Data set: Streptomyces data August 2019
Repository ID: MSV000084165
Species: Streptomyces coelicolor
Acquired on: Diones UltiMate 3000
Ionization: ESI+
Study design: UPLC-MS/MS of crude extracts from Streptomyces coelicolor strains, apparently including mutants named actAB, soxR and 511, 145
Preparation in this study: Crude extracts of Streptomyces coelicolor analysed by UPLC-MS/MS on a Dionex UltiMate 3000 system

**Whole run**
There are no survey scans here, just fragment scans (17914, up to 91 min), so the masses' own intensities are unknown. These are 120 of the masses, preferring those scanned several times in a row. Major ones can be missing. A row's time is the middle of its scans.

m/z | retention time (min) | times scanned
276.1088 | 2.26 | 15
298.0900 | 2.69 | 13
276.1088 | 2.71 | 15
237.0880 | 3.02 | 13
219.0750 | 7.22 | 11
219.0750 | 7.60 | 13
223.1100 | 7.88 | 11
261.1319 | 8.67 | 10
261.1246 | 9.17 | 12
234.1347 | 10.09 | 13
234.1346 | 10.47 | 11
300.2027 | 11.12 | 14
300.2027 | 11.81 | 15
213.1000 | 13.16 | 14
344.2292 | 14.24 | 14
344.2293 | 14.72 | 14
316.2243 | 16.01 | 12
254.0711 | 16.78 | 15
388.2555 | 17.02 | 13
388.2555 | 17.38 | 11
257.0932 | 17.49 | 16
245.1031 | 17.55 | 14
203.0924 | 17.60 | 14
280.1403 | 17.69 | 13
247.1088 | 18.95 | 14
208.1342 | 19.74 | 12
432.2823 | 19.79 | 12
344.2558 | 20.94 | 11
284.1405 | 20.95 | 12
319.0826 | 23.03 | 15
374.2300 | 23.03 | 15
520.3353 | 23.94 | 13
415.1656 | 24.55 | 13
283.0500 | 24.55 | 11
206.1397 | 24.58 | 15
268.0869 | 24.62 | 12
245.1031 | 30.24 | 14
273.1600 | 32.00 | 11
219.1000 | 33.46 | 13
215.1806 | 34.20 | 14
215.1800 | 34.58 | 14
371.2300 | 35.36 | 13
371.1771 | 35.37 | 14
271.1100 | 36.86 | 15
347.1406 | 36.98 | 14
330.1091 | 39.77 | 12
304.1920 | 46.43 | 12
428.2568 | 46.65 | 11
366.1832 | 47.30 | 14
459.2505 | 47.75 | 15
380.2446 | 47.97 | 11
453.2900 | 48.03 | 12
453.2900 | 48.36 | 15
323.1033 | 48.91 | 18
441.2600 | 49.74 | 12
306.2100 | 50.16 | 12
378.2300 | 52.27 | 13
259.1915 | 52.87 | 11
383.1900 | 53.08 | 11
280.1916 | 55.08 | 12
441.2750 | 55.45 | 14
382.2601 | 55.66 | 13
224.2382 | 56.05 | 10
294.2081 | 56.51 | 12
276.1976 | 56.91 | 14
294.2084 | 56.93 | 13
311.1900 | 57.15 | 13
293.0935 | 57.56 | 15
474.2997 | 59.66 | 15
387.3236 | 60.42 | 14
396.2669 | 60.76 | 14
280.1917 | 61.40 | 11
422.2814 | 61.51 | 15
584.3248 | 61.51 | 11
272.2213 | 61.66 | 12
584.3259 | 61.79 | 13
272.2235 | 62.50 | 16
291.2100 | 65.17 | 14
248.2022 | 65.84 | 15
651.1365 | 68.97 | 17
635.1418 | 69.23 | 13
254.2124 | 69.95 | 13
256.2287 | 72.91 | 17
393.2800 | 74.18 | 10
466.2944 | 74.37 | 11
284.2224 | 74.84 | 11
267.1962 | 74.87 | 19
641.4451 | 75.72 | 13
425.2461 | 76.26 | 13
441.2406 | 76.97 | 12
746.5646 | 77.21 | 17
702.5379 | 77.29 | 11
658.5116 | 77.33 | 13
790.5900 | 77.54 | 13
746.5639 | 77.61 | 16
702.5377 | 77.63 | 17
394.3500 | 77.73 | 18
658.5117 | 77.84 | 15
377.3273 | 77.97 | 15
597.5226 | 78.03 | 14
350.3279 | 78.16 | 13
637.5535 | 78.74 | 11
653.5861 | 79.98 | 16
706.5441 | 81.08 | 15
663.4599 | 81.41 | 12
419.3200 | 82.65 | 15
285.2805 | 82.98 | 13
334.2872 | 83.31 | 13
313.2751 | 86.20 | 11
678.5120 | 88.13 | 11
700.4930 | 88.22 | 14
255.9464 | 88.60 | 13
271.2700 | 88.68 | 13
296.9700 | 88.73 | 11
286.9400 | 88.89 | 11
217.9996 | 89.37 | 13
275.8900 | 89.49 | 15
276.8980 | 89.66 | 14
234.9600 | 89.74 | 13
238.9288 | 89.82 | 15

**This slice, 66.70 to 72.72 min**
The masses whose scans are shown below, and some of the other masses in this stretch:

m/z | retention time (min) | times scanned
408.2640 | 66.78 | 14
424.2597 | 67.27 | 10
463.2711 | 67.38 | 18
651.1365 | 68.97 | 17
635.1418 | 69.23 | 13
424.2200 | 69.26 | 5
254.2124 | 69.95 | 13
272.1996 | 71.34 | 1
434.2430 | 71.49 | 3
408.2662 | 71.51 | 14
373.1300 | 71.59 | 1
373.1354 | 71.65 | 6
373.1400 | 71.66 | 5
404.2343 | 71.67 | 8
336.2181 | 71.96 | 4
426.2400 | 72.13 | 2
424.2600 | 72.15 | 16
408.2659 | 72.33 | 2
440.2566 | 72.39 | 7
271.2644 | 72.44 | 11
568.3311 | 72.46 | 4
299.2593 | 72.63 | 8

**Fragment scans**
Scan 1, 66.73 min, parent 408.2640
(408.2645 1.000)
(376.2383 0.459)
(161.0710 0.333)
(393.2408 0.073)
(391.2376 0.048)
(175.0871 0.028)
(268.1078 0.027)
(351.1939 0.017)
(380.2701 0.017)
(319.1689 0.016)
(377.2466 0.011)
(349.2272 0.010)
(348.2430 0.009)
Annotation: Neutral losses: NH3 to 391.2376, CH4O to 376.2383.

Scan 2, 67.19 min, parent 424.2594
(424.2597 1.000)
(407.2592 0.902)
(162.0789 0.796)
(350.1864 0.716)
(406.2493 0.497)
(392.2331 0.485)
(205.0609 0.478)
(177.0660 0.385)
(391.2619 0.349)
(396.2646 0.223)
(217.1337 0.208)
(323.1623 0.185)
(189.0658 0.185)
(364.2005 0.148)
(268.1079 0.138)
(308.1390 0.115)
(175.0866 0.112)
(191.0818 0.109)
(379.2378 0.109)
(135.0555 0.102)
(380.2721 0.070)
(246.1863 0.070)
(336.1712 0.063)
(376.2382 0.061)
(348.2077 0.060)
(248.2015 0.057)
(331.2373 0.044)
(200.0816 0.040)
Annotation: Neutral losses: H2O to 406.2493, CO to 396.2646, CH4O to 392.2331, CH3NO to 379.2378.

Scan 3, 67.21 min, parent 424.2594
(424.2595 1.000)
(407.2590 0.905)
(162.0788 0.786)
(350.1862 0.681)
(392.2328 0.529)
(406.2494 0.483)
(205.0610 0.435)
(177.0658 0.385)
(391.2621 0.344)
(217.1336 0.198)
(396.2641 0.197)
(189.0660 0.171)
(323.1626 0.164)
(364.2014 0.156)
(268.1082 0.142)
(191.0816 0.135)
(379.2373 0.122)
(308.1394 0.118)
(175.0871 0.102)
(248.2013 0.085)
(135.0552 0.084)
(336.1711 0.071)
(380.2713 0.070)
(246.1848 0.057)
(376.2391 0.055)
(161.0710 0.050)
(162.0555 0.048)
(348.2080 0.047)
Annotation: Neutral losses: H2O to 406.2494, CO to 396.2641, CH4O to 392.2328, CH3NO to 379.2373. Small ions: 162.0788 C7H8N5+.

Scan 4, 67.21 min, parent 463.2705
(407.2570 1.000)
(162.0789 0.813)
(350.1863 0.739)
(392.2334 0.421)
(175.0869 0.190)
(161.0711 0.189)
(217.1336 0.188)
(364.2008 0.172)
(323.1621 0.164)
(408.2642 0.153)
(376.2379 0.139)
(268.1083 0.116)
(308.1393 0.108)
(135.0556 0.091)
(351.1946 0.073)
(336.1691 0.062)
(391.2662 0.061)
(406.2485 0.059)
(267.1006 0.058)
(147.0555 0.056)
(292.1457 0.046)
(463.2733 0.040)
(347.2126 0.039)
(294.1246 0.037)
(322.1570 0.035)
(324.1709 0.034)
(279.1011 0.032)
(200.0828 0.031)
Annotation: Small ions: 162.0789 C7H8N5+, 135.0556 C7H7N2O+.

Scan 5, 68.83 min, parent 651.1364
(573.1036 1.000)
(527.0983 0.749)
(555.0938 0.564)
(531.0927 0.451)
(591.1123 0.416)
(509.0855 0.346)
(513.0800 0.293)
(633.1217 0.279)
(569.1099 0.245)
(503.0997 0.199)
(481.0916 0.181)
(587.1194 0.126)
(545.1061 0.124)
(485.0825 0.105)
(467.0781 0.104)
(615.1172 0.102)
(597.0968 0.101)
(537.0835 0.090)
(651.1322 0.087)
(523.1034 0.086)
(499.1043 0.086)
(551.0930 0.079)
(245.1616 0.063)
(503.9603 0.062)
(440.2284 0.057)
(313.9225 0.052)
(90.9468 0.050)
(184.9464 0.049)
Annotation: Likely formula C32H26O15 ([M+H]+, ion C32H27O15+).

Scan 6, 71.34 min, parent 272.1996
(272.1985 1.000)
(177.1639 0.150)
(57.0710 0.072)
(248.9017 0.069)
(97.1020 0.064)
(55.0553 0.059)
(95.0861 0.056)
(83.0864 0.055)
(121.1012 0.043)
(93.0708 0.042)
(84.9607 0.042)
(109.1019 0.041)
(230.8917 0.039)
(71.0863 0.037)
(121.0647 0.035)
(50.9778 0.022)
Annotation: Likely formula C16H27NO ([M+Na]+, ion C16H27NNaO+). Another ion of the same compound would help confirm this. Confidence 0.81.
Peak assignments:
  272.1985 precursor
  177.1639 C13H21+
  121.1012 C9H13+
  121.0647 C8H9O+
  109.1019 C8H13+
  97.1020 C7H13+
  95.0861 C7H11+
  93.0708 C7H9+
  83.0864 C6H11+
  71.0863 C5H11+
  57.0710 C4H9+
  55.0553 C4H7+

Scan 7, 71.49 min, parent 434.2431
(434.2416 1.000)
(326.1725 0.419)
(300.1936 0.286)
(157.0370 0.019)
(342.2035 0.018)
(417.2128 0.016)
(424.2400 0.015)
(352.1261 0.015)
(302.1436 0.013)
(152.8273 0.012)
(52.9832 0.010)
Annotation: Candidate ion formulas, none certain: C19H37N3O6P+ 0.78. The first would be C19H36N3O6P as [M+H]+.

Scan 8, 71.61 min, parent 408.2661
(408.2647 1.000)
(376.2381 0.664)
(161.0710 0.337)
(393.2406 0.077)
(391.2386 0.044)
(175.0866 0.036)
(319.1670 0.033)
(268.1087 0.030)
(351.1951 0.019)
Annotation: Tentative composition C25H34N3O2+. A better scan would help confirm this.

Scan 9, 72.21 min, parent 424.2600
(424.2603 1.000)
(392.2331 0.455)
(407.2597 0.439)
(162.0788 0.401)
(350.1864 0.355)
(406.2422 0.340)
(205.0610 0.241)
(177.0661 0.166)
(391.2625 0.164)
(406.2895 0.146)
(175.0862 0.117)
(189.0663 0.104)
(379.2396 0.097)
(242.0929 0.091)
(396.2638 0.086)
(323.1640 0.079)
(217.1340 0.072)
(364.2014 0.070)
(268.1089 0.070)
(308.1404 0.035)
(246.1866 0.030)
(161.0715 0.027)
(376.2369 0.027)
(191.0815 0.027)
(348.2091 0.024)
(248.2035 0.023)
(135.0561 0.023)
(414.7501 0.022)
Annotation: Neutral losses: CH4O to 392.2331, CH3NO to 379.2396. Small ions: 162.0788 C7H8N5+, 161.0715 C9H9N2O+.

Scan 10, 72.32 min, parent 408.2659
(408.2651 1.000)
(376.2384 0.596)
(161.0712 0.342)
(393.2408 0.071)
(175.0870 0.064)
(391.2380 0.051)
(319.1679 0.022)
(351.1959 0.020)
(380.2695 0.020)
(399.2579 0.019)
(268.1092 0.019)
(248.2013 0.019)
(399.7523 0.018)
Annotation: Tentative composition C25H34N3O2+. A better scan would help confirm this.

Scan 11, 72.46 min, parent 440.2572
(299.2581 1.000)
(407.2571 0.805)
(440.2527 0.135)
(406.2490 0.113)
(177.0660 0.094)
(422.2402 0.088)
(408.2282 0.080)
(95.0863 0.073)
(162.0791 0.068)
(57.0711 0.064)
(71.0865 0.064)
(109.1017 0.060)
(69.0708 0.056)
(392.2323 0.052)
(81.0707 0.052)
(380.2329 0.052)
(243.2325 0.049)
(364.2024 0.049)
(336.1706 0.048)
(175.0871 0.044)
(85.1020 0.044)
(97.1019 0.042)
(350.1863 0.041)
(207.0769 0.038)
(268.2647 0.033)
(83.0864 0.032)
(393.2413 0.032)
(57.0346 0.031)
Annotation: Small ions: 109.1017 C8H13+, 95.0863 C7H11+, 81.0707 C6H9+, 71.0865 C5H11+, 69.0708 C5H9+.

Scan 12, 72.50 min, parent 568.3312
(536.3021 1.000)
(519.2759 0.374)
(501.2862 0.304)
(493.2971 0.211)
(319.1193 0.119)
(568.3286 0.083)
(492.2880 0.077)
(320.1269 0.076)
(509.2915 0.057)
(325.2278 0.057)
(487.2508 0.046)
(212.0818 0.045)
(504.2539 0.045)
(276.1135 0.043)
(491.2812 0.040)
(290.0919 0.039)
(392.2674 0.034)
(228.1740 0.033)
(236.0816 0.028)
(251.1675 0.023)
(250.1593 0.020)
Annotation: Candidate ion formulas, none certain: C33H46NO7+ 0.10.

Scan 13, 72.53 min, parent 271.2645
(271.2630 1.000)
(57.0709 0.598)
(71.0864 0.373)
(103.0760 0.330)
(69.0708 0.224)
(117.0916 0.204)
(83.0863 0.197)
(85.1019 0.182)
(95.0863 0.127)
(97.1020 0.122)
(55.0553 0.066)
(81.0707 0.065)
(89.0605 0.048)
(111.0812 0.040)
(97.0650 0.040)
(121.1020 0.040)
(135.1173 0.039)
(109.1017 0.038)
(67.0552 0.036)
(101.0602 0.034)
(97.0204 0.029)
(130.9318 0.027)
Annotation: Small ions: 117.0916 C6H13O2+, 103.0760 C5H11O2+, 101.0602 C5H9O2+, 97.1020 C7H13+, 89.0605 C4H9O2+, 85.1019 C6H13+, 83.0863 C6H11+, 71.0864 C5H11+, 69.0708 C5H9+, 67.0552 C5H7+.

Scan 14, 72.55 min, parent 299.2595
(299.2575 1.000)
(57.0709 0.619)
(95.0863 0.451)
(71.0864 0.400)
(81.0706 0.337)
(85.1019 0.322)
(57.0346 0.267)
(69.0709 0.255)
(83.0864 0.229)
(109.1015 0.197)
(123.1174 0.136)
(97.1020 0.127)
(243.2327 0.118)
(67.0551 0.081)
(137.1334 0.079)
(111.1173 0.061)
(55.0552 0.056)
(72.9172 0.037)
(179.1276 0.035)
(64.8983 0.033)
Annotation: Small ions: 137.1334 C10H17+, 123.1174 C9H15+, 111.1173 C8H15+, 109.1015 C8H13+, 97.1020 C7H13+, 95.0863 C7H11+, 85.1019 C6H13+, 83.0864 C6H11+, 81.0706 C6H9+, 71.0864 C5H11+, 67.0551 C5H7+.

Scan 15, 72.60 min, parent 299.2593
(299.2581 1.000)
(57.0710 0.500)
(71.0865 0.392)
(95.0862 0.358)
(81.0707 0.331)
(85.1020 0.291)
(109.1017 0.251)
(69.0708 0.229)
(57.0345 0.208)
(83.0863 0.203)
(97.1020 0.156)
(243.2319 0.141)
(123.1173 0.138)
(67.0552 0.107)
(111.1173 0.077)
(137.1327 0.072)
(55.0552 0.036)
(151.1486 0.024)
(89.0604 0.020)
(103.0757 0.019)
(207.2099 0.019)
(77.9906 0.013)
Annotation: Likely the lipid MG 15:0 (C18H36O4, [M+H-H2O]+). Confidence 0.81.
Peak assignments:
  299.2581 precursor
  151.1486 C11H19+
  137.1327 C10H17+
  123.1173 C9H15+
  111.1173 C8H15+
  109.1017 C8H13+
  97.1020 C7H13+
  95.0862 C7H11+
  85.1020 C6H13+
  83.0863 C6H11+
  81.0707 C6H9+
  71.0865 C5H11+
  69.0708 C5H9+
  67.0552 C5H7+
  57.0710 C4H9+
  57.0345 C3H5O+
  55.0552 C4H7+

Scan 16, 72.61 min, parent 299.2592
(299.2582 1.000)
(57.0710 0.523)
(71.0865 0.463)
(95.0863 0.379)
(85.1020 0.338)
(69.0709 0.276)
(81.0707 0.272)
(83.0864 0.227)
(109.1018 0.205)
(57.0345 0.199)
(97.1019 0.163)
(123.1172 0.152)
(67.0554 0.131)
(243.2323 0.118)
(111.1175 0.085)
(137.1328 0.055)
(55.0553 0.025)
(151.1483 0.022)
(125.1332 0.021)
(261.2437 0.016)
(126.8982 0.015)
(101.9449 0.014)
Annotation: Likely the lipid MG 15:0 (C18H36O4, [M+H-H2O]+). Confidence 0.81.
Peak assignments:
  299.2582 precursor
  243.2323 C15H31O2+
  151.1483 C11H19+
  137.1328 C10H17+
  125.1332 C9H17+
  123.1172 C9H15+
  111.1175 C8H15+
  109.1018 C8H13+
  97.1019 C7H13+
  95.0863 C7H11+
  85.1020 C6H13+
  83.0864 C6H11+
  81.0707 C6H9+
  71.0865 C5H11+
  69.0709 C5H9+
  67.0554 C5H7+
  57.0710 C4H9+
  57.0345 C3H5O+
  55.0553 C4H7+

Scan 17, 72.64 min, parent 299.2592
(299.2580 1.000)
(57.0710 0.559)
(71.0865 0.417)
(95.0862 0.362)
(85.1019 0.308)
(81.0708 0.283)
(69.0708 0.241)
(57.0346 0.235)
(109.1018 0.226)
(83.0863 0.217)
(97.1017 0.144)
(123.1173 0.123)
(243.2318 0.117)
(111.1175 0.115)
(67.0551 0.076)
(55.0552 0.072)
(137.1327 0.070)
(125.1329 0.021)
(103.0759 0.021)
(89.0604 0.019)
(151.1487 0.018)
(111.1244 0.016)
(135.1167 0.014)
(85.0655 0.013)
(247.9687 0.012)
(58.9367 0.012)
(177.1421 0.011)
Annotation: Likely the lipid MG 15:0 (C18H36O4, [M+H-H2O]+). Confidence 0.81.
Peak assignments:
  299.2580 precursor
  137.1327 C10H17+
  123.1173 C9H15+
  111.1175 C8H15+
  109.1018 C8H13+
  97.1017 C7H13+
  95.0862 C7H11+
  85.1019 C6H13+
  83.0863 C6H11+
  81.0708 C6H9+
  71.0865 C5H11+
  69.0708 C5H9+
  67.0551 C5H7+
  57.0710 C4H9+
  57.0346 C3H5O+
  55.0552 C4H7+

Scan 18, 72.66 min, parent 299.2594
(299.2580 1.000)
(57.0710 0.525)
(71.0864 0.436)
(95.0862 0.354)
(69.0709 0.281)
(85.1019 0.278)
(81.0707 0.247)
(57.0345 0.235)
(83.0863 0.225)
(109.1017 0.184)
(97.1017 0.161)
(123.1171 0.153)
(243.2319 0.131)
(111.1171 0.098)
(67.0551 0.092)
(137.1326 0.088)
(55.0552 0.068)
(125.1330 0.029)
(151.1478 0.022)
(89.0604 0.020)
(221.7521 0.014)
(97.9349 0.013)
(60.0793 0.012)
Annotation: Small ions: 125.1330 C9H17+, 123.1171 C9H15+, 111.1171 C8H15+, 109.1017 C8H13+, 97.1017 C7H13+, 95.0862 C7H11+, 85.1019 C6H13+, 83.0863 C6H11+, 81.0707 C6H9+, 71.0864 C5H11+, 67.0551 C5H7+.

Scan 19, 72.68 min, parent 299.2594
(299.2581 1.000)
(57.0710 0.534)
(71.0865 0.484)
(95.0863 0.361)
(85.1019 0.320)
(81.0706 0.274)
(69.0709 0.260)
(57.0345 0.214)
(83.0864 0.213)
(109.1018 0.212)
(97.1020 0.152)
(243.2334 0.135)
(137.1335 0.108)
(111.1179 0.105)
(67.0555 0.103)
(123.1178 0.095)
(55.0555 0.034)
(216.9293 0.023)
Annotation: Likely the lipid MG 15:0 (C18H36O4, [M+H-H2O]+). Confidence 0.81.
Peak assignments:
  299.2581 precursor
  243.2334 C15H31O2+
  137.1335 C10H17+
  123.1178 C9H15+
  111.1179 C8H15+
  109.1018 C8H13+
  97.1020 C7H13+
  95.0863 C7H11+
  85.1019 C6H13+
  83.0864 C6H11+
  81.0706 C6H9+
  71.0865 C5H11+
  69.0709 C5H9+
  67.0555 C5H7+
  57.0710 C4H9+
  57.0345 C3H5O+
  55.0555 C4H7+

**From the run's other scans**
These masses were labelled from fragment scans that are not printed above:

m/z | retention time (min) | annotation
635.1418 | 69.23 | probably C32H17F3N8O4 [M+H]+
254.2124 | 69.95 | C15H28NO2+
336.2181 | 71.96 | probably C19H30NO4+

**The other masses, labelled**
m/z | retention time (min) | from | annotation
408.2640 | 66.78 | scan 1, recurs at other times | unknown (perhaps background, or a peak's tail)
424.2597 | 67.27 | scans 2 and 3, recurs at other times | unknown (perhaps background, or a peak's tail)
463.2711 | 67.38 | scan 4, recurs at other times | unknown (perhaps background, or a peak's tail)
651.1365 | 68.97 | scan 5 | probably C32H26O15 [M+H]+
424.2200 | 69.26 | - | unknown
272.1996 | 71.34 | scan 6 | probably C16H27NO [M+Na]+
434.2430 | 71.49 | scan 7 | unknown
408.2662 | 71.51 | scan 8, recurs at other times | tentatively C25H34N3O2+ (perhaps background, or a peak's tail)
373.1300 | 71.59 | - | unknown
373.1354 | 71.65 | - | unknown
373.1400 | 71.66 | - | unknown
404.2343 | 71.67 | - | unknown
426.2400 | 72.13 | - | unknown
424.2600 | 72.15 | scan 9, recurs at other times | unknown (perhaps background, or a peak's tail)
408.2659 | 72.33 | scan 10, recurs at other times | tentatively C25H34N3O2+ (perhaps background, or a peak's tail)
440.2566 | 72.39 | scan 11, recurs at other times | unknown (perhaps background, or a peak's tail)
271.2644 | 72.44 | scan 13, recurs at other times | unknown (perhaps background, or a peak's tail)
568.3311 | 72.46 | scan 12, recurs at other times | unknown (perhaps background, or a peak's tail)
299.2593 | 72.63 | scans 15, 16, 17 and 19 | likely MG 15:0, C18H36O4 [M+H-H2O]+